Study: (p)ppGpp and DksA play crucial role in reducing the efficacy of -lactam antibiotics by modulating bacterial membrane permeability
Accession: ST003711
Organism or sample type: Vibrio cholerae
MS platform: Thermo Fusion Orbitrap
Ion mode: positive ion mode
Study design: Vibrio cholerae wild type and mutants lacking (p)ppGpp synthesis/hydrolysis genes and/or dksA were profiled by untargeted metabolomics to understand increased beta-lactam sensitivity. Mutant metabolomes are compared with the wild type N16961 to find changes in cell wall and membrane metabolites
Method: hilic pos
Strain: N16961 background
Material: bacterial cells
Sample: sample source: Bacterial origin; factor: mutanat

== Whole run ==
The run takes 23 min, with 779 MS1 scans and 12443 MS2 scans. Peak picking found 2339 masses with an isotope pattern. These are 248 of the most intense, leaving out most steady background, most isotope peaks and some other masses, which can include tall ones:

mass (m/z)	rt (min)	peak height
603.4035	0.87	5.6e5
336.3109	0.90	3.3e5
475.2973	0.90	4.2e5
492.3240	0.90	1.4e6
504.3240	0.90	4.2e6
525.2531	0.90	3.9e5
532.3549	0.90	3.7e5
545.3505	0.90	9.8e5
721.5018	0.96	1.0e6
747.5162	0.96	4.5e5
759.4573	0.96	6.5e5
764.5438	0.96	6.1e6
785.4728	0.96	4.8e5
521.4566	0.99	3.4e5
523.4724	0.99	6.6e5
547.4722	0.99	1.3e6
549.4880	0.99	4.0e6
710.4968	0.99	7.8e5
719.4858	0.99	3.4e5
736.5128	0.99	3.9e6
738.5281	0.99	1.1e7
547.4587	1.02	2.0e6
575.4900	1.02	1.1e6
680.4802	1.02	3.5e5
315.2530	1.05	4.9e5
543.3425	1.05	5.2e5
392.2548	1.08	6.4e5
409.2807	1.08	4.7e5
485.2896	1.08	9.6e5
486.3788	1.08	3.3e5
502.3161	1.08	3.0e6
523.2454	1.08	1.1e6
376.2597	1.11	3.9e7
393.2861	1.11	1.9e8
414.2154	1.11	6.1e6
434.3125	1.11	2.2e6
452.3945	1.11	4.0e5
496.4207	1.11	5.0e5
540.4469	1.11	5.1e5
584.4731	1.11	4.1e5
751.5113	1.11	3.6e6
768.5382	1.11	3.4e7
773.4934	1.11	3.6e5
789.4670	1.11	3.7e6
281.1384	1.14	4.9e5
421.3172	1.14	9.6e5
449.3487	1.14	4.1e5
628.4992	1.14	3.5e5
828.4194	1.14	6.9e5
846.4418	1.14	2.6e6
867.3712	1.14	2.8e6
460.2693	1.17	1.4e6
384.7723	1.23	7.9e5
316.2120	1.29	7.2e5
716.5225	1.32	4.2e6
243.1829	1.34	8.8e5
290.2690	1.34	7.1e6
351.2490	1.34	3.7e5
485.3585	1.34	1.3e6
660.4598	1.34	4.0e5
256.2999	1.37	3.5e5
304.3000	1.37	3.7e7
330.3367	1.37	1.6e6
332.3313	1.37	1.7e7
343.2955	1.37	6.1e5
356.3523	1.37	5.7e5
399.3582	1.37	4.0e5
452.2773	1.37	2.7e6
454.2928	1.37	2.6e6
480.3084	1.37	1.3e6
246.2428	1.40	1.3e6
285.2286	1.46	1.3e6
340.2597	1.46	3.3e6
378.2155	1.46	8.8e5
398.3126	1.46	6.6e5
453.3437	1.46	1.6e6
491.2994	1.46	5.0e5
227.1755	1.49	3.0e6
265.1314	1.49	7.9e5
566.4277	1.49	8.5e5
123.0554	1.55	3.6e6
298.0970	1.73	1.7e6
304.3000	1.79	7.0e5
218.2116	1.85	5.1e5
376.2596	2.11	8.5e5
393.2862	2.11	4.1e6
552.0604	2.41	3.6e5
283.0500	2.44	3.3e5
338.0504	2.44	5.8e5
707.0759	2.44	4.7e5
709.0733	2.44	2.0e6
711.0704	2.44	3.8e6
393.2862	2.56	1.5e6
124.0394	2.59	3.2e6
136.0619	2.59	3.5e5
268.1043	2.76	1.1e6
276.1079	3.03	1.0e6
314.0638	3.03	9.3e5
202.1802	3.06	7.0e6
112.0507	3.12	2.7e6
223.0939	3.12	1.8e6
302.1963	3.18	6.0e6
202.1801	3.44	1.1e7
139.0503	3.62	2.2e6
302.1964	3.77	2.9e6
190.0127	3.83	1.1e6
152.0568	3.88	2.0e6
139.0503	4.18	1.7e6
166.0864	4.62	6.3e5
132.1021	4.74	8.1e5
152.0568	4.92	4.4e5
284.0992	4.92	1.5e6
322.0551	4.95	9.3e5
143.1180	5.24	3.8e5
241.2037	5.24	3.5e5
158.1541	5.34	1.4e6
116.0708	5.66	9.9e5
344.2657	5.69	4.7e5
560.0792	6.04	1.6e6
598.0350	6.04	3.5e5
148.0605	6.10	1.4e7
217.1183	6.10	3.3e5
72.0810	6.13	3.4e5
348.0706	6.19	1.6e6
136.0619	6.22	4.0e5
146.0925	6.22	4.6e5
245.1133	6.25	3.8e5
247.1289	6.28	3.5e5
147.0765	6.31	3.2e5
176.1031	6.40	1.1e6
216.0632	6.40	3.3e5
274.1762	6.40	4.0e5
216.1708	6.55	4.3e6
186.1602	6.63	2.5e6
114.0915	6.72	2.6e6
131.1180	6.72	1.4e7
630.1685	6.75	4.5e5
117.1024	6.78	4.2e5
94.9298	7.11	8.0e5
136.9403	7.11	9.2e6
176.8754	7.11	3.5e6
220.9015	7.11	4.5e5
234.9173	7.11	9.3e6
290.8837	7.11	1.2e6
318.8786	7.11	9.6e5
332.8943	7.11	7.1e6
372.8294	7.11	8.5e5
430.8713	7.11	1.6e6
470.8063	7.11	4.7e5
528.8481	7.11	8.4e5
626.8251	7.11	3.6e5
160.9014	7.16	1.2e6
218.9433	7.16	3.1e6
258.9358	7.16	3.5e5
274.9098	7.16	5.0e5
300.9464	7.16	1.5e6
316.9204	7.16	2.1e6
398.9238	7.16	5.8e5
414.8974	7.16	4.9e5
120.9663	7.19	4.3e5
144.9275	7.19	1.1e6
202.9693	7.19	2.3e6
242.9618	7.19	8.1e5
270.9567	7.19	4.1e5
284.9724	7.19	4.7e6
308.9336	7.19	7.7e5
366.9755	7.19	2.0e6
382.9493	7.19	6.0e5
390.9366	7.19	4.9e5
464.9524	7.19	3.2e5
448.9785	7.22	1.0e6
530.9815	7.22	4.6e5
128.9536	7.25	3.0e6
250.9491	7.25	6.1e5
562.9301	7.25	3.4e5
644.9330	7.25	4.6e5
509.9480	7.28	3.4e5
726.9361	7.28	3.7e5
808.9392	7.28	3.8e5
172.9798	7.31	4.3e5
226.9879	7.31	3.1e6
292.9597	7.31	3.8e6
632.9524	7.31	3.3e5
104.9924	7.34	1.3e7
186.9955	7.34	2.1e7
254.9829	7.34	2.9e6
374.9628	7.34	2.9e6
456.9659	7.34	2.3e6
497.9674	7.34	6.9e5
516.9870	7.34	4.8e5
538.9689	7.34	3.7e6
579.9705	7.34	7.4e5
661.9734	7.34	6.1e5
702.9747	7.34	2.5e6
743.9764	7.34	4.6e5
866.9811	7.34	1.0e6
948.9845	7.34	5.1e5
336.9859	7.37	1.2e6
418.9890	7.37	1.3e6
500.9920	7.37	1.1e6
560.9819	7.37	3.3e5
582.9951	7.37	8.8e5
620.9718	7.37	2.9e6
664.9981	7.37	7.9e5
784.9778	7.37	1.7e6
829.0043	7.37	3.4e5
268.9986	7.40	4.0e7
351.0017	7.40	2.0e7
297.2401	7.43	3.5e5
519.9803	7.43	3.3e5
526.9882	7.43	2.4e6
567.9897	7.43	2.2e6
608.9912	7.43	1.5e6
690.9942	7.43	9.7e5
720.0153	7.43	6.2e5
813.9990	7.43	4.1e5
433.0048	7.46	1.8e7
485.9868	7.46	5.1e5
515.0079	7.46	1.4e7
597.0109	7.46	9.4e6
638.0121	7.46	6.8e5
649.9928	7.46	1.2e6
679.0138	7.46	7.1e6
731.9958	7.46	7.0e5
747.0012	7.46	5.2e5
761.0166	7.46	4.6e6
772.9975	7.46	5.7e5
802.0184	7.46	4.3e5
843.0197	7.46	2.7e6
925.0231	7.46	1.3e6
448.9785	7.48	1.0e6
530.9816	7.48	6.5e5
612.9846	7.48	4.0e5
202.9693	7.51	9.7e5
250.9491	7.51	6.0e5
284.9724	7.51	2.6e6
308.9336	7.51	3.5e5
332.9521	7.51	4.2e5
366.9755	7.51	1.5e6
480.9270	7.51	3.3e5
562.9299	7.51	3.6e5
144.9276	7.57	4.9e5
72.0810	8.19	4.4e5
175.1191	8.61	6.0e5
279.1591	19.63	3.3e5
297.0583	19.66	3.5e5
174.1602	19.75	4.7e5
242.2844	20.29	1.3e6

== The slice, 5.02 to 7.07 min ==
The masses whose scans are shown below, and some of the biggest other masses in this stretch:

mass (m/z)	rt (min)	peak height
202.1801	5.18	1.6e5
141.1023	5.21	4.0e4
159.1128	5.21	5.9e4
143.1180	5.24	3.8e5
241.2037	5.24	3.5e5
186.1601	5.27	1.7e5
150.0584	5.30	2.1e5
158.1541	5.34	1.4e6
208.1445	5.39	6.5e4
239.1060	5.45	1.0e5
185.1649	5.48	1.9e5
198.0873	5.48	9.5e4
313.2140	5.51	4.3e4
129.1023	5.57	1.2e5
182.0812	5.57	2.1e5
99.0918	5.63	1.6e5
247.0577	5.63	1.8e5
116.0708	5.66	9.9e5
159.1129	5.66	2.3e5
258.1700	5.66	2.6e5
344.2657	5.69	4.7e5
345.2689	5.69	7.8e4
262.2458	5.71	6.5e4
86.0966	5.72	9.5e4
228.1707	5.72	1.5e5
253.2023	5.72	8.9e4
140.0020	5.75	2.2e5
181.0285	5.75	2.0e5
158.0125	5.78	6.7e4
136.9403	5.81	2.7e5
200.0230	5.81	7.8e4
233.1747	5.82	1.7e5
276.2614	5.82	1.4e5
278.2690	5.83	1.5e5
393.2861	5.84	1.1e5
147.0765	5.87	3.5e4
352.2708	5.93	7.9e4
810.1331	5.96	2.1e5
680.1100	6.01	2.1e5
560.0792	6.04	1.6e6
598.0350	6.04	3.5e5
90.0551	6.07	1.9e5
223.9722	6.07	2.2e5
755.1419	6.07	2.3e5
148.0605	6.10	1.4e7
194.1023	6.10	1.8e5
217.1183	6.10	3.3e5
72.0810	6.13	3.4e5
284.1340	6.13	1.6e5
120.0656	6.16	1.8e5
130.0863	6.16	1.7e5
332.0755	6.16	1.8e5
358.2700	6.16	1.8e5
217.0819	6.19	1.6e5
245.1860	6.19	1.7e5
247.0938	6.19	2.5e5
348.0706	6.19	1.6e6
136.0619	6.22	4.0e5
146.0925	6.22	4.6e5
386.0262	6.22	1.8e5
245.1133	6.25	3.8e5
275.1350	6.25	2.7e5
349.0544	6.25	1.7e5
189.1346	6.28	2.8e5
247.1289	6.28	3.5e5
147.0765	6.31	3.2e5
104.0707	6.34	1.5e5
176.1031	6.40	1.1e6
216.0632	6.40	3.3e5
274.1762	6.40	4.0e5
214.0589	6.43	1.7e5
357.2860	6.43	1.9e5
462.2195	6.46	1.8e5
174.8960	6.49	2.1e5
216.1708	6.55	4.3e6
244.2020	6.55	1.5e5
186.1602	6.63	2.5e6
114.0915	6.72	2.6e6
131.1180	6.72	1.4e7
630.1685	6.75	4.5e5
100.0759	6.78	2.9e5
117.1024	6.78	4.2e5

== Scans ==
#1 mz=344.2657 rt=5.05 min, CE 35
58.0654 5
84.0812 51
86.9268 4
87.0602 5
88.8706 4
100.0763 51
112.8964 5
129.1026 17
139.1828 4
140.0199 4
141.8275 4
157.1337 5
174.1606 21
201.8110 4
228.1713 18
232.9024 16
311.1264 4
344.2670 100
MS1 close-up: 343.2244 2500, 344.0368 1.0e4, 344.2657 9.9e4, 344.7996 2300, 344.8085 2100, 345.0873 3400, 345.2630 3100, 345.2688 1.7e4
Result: Formula: undetermined. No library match.

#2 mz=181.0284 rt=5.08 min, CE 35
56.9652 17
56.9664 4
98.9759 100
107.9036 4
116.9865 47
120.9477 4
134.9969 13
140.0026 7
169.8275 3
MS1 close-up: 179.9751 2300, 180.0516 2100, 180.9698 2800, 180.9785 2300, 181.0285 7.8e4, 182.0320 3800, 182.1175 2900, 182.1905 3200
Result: Likely inorganic or metal-containing ion.

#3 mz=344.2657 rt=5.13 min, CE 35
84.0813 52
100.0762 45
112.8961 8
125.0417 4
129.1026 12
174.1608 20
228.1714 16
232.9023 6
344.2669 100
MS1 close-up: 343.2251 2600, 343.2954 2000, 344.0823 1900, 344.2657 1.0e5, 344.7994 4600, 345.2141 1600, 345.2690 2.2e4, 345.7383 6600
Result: Formula: undetermined. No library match.

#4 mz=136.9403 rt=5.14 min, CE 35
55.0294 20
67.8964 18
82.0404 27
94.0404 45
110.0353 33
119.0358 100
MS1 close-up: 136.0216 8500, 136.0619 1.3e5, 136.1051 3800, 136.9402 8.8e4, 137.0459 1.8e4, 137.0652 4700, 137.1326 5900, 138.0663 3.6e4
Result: Formula: undetermined. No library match.

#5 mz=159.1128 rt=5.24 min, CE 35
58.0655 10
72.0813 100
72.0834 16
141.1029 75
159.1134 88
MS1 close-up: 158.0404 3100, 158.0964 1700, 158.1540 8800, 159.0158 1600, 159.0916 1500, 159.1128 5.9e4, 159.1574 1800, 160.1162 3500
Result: Ion C7H15N2O2+, likely [M+H]+ of C7H14N2O2; structure open.
Ranked candidates for C7H14N2O2 [M+H]+: CC(=O)C(=O)NCCCCN (in silico) (15%); something else (85%)
Peak assignments: 159.1134: C7H15N2O2+ (precursor); 141.1029: C7H13N2O+ (loss of H2O); 72.0813: C4H10N+ (loss of C3H5NO2); 58.0655: C3H8N+

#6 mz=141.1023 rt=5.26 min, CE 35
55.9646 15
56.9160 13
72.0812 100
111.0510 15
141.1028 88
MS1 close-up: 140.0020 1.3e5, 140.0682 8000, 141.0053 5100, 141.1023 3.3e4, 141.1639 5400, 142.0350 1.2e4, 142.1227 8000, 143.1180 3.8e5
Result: Elutes with scan 5, and together they fit one molecule, C7H14N2O2, as [M+H]+ there and [M+H-H2O]+ here. The ion is then C7H13N2O+.
Peak assignments: 141.1028: C7H13N2O+ (precursor); 72.0812: C4H10N+ (loss of C3H3NO)

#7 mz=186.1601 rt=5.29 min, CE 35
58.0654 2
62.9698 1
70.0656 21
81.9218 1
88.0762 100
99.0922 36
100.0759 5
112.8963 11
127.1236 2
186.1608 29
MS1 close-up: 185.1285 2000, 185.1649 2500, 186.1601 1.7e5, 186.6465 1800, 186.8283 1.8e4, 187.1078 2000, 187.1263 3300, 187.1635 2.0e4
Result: Ion C9H20N3O+, likely [M+H]+ of C9H19N3O; structure open.
Peak assignments: 186.1608: C9H20N3O+ (precursor); 100.0759: C5H10NO+ (loss of C4H10N2); 99.0922: C5H11N2+ (loss of C4H9NO); 88.0762: C4H10NO+ (loss of C5H10N2); 70.0656: C4H8N+

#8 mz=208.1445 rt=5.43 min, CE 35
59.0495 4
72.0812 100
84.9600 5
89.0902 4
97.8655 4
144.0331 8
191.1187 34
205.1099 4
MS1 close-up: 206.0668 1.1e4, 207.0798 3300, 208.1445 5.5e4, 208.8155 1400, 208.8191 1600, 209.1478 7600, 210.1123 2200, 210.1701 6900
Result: Ion C11H18N3O+, likely [M+H]+ of C11H17N3O; structure open.
Peak assignments: 191.1187: C11H15N2O+ (loss of NH3); 72.0812: C4H10N+; 59.0495: C3H7O+

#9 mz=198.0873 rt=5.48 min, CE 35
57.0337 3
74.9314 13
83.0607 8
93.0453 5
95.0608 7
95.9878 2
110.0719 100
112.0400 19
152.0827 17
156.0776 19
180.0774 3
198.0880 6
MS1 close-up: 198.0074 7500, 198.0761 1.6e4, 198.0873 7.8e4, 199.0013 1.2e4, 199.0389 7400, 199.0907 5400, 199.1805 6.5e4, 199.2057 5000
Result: Neutral formula C8H11N3O3 ([M+H]+); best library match N-Acetylhistidine, SMILES CC(=O)NC(Cc1c[nH]cn1)C(=O)O. Class: Organic acids and derivatives / Carboxylic acids and derivatives.
Peak assignments: 198.0880: C8H12N3O3+ (precursor); 156.0776: C6H10N3O2+ (loss of C2H2O); 152.0827: C7H10N3O+ (loss of CH2O2); 110.0719: C5H8N3+ histidine immonium; 95.0608: C5H7N2+; 93.0453: C5H5N2+; 83.0607: C4H7N2+ (piece *Cc1c[nH]cn1)

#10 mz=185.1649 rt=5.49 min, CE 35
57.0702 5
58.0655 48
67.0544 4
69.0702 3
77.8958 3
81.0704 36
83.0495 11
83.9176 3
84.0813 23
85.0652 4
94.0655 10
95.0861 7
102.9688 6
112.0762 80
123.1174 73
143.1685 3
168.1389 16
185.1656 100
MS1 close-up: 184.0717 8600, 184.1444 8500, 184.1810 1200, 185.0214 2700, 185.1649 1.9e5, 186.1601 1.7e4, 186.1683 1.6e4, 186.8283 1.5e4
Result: The ion is C10H21N2O+.
Peak assignments: 185.1656: C10H21N2O+ (precursor); 168.1389: C10H18NO+ (loss of NH3); 123.1174: C9H15+ (loss of CH6N2O); 112.0762: C6H10NO+ (loss of C4H11N); 95.0861: C7H11+ (loss of C3H10N2O); 94.0655: C6H8N+; 85.0652: C5H9O+; 84.0813: C5H10N+; 83.0495: C5H7O+; 81.0704: C6H9+; 67.0544: C5H7+; 58.0655: C3H8N+; 57.0702: C4H9+

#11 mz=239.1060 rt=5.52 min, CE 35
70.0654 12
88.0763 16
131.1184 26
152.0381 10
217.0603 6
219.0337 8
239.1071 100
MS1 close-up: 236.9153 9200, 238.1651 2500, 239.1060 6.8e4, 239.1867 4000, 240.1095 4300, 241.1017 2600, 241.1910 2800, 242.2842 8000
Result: Likely 4-(2-Hydroxyethyl)-1-piperazineethanesulfonic acid, O=S(=O)(O)CCN1CCN(CCO)CC1 (C8H18N2O4S, [M+H]+). Likely class: Diazinanes.
Ranked candidates for C8H18N2O4S [M+H]+: 4-(2-Hydroxyethyl)-1-piperazineethanesulfonic acid, O=S(=O)(O)CCN1CCN(CCO)CC1 (78%); something else (22%)
Peak assignments: 239.1071: C8H19N2O4S+ (precursor); 152.0381: C4H10NO3S+ (loss of C4H9NO); 131.1184: C6H15N2O+ (piece *N1CCN(CCO)CC1); 88.0763: C4H10NO+; 70.0654: C4H8N+

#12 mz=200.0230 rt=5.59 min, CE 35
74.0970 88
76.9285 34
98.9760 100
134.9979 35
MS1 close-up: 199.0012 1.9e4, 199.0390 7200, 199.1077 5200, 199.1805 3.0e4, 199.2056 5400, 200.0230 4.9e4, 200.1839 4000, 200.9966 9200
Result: Likely inorganic or metal-containing ion. A better scan would help confirm this.

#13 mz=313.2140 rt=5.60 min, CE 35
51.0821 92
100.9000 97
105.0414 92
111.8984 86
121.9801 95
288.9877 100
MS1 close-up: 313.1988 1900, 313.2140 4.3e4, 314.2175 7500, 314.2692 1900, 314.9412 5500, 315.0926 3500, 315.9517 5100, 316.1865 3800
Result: The ion is C16H34KO3+. This ion alone may not settle the call. Some main peaks are unassigned, so the spectrum may be mixed.

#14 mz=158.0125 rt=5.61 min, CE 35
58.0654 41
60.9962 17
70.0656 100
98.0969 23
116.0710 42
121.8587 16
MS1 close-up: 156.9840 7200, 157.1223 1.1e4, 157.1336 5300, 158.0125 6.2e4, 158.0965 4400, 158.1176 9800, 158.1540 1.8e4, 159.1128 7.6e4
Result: Formula: undetermined. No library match.

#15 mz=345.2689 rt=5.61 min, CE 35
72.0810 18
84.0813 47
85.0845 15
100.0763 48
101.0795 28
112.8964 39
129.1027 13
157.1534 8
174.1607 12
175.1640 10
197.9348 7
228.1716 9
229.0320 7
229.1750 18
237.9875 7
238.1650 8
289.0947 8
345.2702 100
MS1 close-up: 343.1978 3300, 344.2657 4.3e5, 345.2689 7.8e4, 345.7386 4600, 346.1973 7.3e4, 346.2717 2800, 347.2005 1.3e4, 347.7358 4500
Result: Formula: undetermined. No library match.

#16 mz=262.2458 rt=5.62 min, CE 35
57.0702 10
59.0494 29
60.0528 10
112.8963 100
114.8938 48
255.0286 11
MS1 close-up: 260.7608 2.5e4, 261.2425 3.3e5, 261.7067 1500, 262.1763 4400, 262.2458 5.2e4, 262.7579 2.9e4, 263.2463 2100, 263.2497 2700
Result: The ion is C15H33O3+. The selected precursor is its M+1 isotope peak.

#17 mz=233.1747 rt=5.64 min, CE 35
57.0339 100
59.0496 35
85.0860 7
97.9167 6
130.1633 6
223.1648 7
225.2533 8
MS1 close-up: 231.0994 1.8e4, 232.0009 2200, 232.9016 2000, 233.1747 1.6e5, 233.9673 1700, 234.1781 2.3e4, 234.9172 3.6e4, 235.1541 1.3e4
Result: Ion formula probably C12H25O4+.
Ranked candidates: Tetrapropylene glycol, CC(O)COC(C)COC(C)COC(C)CO as [M+H-H2O]+ (5%); CC=COC(C)COCC(C)OCC(C)O as [M+H]+ (in silico) (5%); 3-[3-(3-prop-2-enoxypropoxy)propoxy]propan-1-ol, C=CCOCCCOCCCOCCCO as [M+H]+ (4%); something else (86%)
Peak assignments: 59.0496: C3H7O+; 57.0339: C3H5O+

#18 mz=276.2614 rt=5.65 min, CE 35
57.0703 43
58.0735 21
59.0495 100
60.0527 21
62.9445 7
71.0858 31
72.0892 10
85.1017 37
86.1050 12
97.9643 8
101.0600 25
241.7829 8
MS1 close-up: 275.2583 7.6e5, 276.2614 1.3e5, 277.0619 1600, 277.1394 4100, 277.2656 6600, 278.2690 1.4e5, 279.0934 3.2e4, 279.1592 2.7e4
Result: Ion C16H35O3+, likely [M+H]+ of C16H34O3; structure open. The selected precursor is its M+1 isotope peak.

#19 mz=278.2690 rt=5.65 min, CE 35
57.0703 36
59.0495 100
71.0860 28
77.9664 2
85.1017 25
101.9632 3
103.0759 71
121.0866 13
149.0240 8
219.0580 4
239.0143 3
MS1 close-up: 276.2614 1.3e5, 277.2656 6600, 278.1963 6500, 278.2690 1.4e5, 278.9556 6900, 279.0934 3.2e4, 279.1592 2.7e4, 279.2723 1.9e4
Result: [M+NH4]+ of C15H32O3; a weak lead is 1-[2-(2-methoxyethoxy)ethoxy]decane, CCCCCCCCCCOCCOCCOC or something close to it. Likely class: Organooxygen compounds.
Peak assignments: 121.0866: C5H13O3+; 103.0759: C5H11O2+; 85.1017: C6H13+; 71.0860: C5H11+; 59.0495: C3H7O+; 57.0703: C4H9+

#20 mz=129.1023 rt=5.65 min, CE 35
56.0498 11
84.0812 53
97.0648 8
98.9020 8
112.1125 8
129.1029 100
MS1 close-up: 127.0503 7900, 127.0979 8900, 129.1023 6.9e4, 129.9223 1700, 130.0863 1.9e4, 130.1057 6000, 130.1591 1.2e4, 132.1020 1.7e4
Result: Ion C6H13N2O+, likely [M+H]+ of C6H12N2O; structure open. Likely class: Carboxylic acids and derivatives.
Ranked candidates for C6H12N2O [M+H]+: NC1CCCCNC1=O (38%); something else (62%)
Peak assignments: 129.1029: C6H13N2O+ (precursor); 84.0812: C5H10N+ (loss of CH3NO); 56.0498: C3H6N+ (loss of C3H7NO)

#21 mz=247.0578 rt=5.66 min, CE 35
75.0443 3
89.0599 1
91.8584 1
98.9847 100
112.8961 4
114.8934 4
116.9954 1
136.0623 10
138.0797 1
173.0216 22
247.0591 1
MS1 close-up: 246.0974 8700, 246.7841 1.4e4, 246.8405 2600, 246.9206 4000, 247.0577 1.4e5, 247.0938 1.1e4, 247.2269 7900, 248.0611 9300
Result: Likely glycero-3-phospho-(1'-glycerol), O=P(O)(OCC(O)CO)OCC(O)CO (C6H15O8P, [M+H]+).
Ranked candidates for C6H15O8P [M+H]+: glycero-3-phospho-(1'-glycerol), O=P(O)(OCC(O)CO)OCC(O)CO (71%); O=P(O)(OCC(O)CO)OC(CO)CO (4%); something else (25%)
Peak assignments: 247.0591: C6H16O8P+ (precursor); 173.0216: C3H10O6P+ (loss of C3H6O2); 98.9847: H4O4P+

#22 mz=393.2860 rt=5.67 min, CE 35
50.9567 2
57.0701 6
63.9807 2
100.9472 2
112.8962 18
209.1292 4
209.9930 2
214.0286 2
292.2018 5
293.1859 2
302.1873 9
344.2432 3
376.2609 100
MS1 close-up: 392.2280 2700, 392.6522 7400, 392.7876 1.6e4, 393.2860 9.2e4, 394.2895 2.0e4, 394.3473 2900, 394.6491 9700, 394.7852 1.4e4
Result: [M+NH4]+ of C21H33N3O3; best candidate, uncertain: CC(C)(C)C(=O)Nc1cc(NC(=O)C(C)(C)C)cc(NC(=O)C(C)(C)C)c1. Likely class: Benzene and substituted derivatives. A better scan would help confirm this.
Ranked candidates for C21H33N3O3 [M+NH4]+: CC(C)(C)C(=O)Nc1cc(NC(=O)C(C)(C)C)cc(NC(=O)C(C)(C)C)c1 (61%); N-[3,5-bis(2-methylbutanoylamino)phenyl]-2-methylbutanamide, CCC(C)C(=O)Nc1cc(NC(=O)C(C)CC)cc(NC(=O)C(C)CC)c1 (4%); something else (35%)
Peak assignments: 376.2609: C21H34N3O3+ (loss of NH3); 57.0701: C4H9+

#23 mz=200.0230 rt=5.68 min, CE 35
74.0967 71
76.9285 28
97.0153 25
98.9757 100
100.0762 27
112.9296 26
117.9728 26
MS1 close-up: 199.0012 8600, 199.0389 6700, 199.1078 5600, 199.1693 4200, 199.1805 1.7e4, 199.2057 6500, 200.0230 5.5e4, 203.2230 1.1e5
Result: Likely inorganic or metal-containing ion. A better scan would help confirm this.

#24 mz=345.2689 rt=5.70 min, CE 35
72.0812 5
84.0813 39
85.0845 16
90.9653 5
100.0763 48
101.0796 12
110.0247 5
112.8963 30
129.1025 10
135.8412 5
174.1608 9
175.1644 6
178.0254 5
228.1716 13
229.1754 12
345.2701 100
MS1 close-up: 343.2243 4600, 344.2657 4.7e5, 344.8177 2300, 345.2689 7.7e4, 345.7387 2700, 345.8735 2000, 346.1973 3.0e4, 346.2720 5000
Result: Formula: undetermined. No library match.

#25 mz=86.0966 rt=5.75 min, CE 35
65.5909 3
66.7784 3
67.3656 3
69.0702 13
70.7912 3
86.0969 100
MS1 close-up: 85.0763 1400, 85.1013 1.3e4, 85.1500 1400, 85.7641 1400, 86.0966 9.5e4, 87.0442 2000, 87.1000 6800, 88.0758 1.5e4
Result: The ion is C5H12N+. A better scan would help confirm this.
Peak assignments: 86.0969: C5H12N+ (precursor); 69.0702: C5H9+ (loss of NH3)

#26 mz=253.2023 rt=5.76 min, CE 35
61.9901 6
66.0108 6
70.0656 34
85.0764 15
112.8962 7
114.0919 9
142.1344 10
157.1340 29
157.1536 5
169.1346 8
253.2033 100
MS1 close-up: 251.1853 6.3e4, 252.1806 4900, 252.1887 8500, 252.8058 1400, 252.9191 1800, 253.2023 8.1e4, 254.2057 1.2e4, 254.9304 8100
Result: Tentative formulas, best first: C13H25N4O+, score 0.84. Top candidate: [M+H]+ of C13H24N4O. Assuming C13H25N4O+: fragment formulas: 169.1346 C9H17N2O+, 157.1340 C8H17N2O+, 142.1344 C7H16N3+, 114.0919 C6H12NO+, 85.0764 C4H9N2+, 70.0656 C4H8N+. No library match.

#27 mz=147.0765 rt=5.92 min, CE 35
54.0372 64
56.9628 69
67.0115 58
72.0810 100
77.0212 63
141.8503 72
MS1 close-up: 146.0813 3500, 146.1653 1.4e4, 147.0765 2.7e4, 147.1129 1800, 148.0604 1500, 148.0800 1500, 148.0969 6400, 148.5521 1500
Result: Ion formula probably C5H11N2O3+. Some main peaks are unassigned, so the spectrum may be mixed.

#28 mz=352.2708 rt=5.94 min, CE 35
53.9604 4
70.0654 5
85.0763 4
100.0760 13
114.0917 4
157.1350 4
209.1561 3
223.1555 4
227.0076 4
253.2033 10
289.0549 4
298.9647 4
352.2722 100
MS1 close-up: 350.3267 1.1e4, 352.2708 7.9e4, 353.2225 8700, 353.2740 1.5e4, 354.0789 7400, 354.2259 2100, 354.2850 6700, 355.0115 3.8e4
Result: Formula: undetermined. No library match.

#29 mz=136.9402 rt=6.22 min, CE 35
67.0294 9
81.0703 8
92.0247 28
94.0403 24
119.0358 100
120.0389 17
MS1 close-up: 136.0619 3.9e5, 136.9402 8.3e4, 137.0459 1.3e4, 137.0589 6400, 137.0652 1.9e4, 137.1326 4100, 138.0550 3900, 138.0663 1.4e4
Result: Formula: undetermined. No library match.

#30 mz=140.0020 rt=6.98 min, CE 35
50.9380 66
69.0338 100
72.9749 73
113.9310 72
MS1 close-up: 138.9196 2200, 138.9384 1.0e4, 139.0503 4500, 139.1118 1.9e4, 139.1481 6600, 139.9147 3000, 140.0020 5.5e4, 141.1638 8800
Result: Likely inorganic or metal-containing ion.

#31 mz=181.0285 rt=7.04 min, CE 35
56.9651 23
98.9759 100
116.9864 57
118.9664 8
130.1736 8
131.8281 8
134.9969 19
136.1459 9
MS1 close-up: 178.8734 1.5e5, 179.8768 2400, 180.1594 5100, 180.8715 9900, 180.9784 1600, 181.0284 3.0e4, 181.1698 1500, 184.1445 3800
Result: Likely inorganic or metal-containing ion.

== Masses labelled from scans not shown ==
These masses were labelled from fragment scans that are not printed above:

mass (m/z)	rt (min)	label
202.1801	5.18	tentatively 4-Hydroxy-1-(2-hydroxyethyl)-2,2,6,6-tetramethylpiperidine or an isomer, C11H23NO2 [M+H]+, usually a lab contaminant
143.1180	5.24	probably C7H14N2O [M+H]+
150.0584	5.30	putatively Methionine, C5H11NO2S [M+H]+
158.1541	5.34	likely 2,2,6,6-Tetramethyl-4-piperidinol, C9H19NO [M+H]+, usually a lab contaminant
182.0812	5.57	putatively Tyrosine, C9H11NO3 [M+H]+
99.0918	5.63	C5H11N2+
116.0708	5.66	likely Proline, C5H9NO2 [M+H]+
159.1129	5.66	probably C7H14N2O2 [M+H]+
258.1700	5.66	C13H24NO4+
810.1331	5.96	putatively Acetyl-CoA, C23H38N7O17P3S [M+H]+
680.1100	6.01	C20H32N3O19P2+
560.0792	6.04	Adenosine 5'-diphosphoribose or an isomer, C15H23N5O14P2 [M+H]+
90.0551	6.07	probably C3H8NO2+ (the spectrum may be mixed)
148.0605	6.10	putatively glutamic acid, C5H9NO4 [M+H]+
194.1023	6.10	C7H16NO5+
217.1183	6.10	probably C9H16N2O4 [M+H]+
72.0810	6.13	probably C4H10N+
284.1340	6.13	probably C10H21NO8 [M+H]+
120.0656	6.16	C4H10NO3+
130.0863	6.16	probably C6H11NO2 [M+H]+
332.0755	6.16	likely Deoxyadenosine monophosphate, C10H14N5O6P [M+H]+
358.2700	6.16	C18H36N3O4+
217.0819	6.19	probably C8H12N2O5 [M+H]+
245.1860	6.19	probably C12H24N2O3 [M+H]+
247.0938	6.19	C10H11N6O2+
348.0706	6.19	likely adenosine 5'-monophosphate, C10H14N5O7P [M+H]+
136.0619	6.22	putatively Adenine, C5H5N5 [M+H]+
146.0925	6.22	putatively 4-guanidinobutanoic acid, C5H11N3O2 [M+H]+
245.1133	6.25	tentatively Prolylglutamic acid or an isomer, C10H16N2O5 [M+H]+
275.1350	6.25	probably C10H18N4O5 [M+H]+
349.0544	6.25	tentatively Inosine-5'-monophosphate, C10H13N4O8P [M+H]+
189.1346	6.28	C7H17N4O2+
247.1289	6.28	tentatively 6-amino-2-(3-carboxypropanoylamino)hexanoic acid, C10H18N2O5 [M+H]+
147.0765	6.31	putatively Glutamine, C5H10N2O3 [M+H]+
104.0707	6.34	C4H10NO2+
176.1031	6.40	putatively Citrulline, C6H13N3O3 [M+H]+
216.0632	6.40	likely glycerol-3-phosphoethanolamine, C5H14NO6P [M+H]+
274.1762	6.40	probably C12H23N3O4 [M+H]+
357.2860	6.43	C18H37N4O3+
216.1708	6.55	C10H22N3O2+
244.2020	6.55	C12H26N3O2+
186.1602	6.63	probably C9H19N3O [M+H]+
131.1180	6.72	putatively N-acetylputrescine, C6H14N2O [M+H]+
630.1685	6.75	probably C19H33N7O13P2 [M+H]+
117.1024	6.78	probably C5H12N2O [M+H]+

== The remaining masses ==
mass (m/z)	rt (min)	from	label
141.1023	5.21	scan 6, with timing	probably [M+H-H2O]+ of the molecule that gives 159.1128 (C7H14N2O2)
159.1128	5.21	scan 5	probably C7H14N2O2 [M+H]+
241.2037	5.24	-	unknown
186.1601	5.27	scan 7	probably C9H19N3O [M+H]+
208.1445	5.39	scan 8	probably C11H17N3O [M+H]+
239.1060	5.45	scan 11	likely 4-(2-Hydroxyethyl)-1-piperazineethanesulfonic acid, C8H18N2O4S [M+H]+, usually a lab contaminant
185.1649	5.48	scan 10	C10H21N2O+
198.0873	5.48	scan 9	putatively N-Acetylhistidine, C8H11N3O3 [M+H]+
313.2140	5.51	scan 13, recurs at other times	probably C16H34KO3+ (the spectrum may be mixed) (perhaps background, or a peak's tail)
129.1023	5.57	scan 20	probably C6H12N2O [M+H]+
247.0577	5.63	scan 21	likely glycero-3-phospho-(1'-glycerol), C6H15O8P [M+H]+
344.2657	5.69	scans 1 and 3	unknown
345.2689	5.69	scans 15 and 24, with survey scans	probably an isotope peak of 344.2657
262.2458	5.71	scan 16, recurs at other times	perhaps an isotope peak of C15H33O3+ (perhaps background, or a peak's tail)
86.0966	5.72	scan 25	probably C5H12N+
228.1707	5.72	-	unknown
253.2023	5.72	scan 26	unknown
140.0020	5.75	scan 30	probably an inorganic or metal-containing ion
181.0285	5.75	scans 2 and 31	probably an inorganic or metal-containing ion
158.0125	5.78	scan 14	unknown
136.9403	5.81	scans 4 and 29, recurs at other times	unknown (perhaps background, or a peak's tail)
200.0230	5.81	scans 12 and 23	probably an inorganic or metal-containing ion
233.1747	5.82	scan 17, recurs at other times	tentatively C12H25O4+ (perhaps background, or a peak's tail)
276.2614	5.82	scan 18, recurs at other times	perhaps an isotope peak of C16H35O3+ (perhaps background, or a peak's tail)
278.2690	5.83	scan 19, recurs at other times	tentatively 1-[2-(2-methoxyethoxy)ethoxy]decane or an isomer, C15H32O3 [M+NH4]+, usually a lab contaminant (perhaps background, or a peak's tail)
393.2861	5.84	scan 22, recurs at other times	tentatively CC(C)(C)C(=O)Nc1cc(NC(=O)C(C)(C)C)cc(NC(=O)C(C)(C)C)c1, C21H33N3O3 [M+NH4]+, usually a lab contaminant (perhaps background, or a peak's tail)
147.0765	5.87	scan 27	tentatively C5H11N2O3+ (the spectrum may be mixed)
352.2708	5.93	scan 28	unknown
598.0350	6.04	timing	probably [M+K]+ of the molecule that gives 560.0792 (Adenosine 5'-diphosphoribose or an isomer)
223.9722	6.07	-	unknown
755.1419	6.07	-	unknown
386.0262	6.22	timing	probably [M+K]+ of the molecule that gives 348.0706 (likely adenosine 5'-monophosphate)
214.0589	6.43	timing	probably [M+K]+ of the molecule that gives 176.1031 (putatively Citrulline)
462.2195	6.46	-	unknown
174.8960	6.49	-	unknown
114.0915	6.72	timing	probably [M+H-NH3]+ of the molecule that gives 131.1180 (putatively N-acetylputrescine)
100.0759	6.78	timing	probably [M+H-NH3]+ of the molecule that gives 117.1024 (C5H12N2O)

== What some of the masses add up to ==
- At 5.21 min, 2 masses probably come from one molecule, C7H14N2O2: 159.1128 [M+H]+ and 141.1023 [M+H-H2O]+.
- At 6.04 min, 2 masses probably come from one molecule, Adenosine 5'-diphosphoribose or an isomer (C15H23N5O14P2): 560.0792 [M+H]+ and 598.0350 [M+K]+.
- At 6.19 min, 2 masses probably come from one molecule, likely adenosine 5'-monophosphate (C10H14N5O7P): 348.0706 [M+H]+ and 386.0262 [M+K]+.
- At 6.40 min, 2 masses probably come from one molecule, putatively Citrulline (C6H13N3O3): 176.1031 [M+H]+ and 214.0589 [M+K]+.
- At 6.72 min, 2 masses probably come from one molecule, putatively N-acetylputrescine (C6H14N2O): 131.1180 [M+H]+ and 114.0915 [M+H-NH3]+.
- At 6.78 min, 2 masses probably come from one molecule, C5H12N2O: 117.1024 [M+H]+ and 100.0759 [M+H-NH3]+.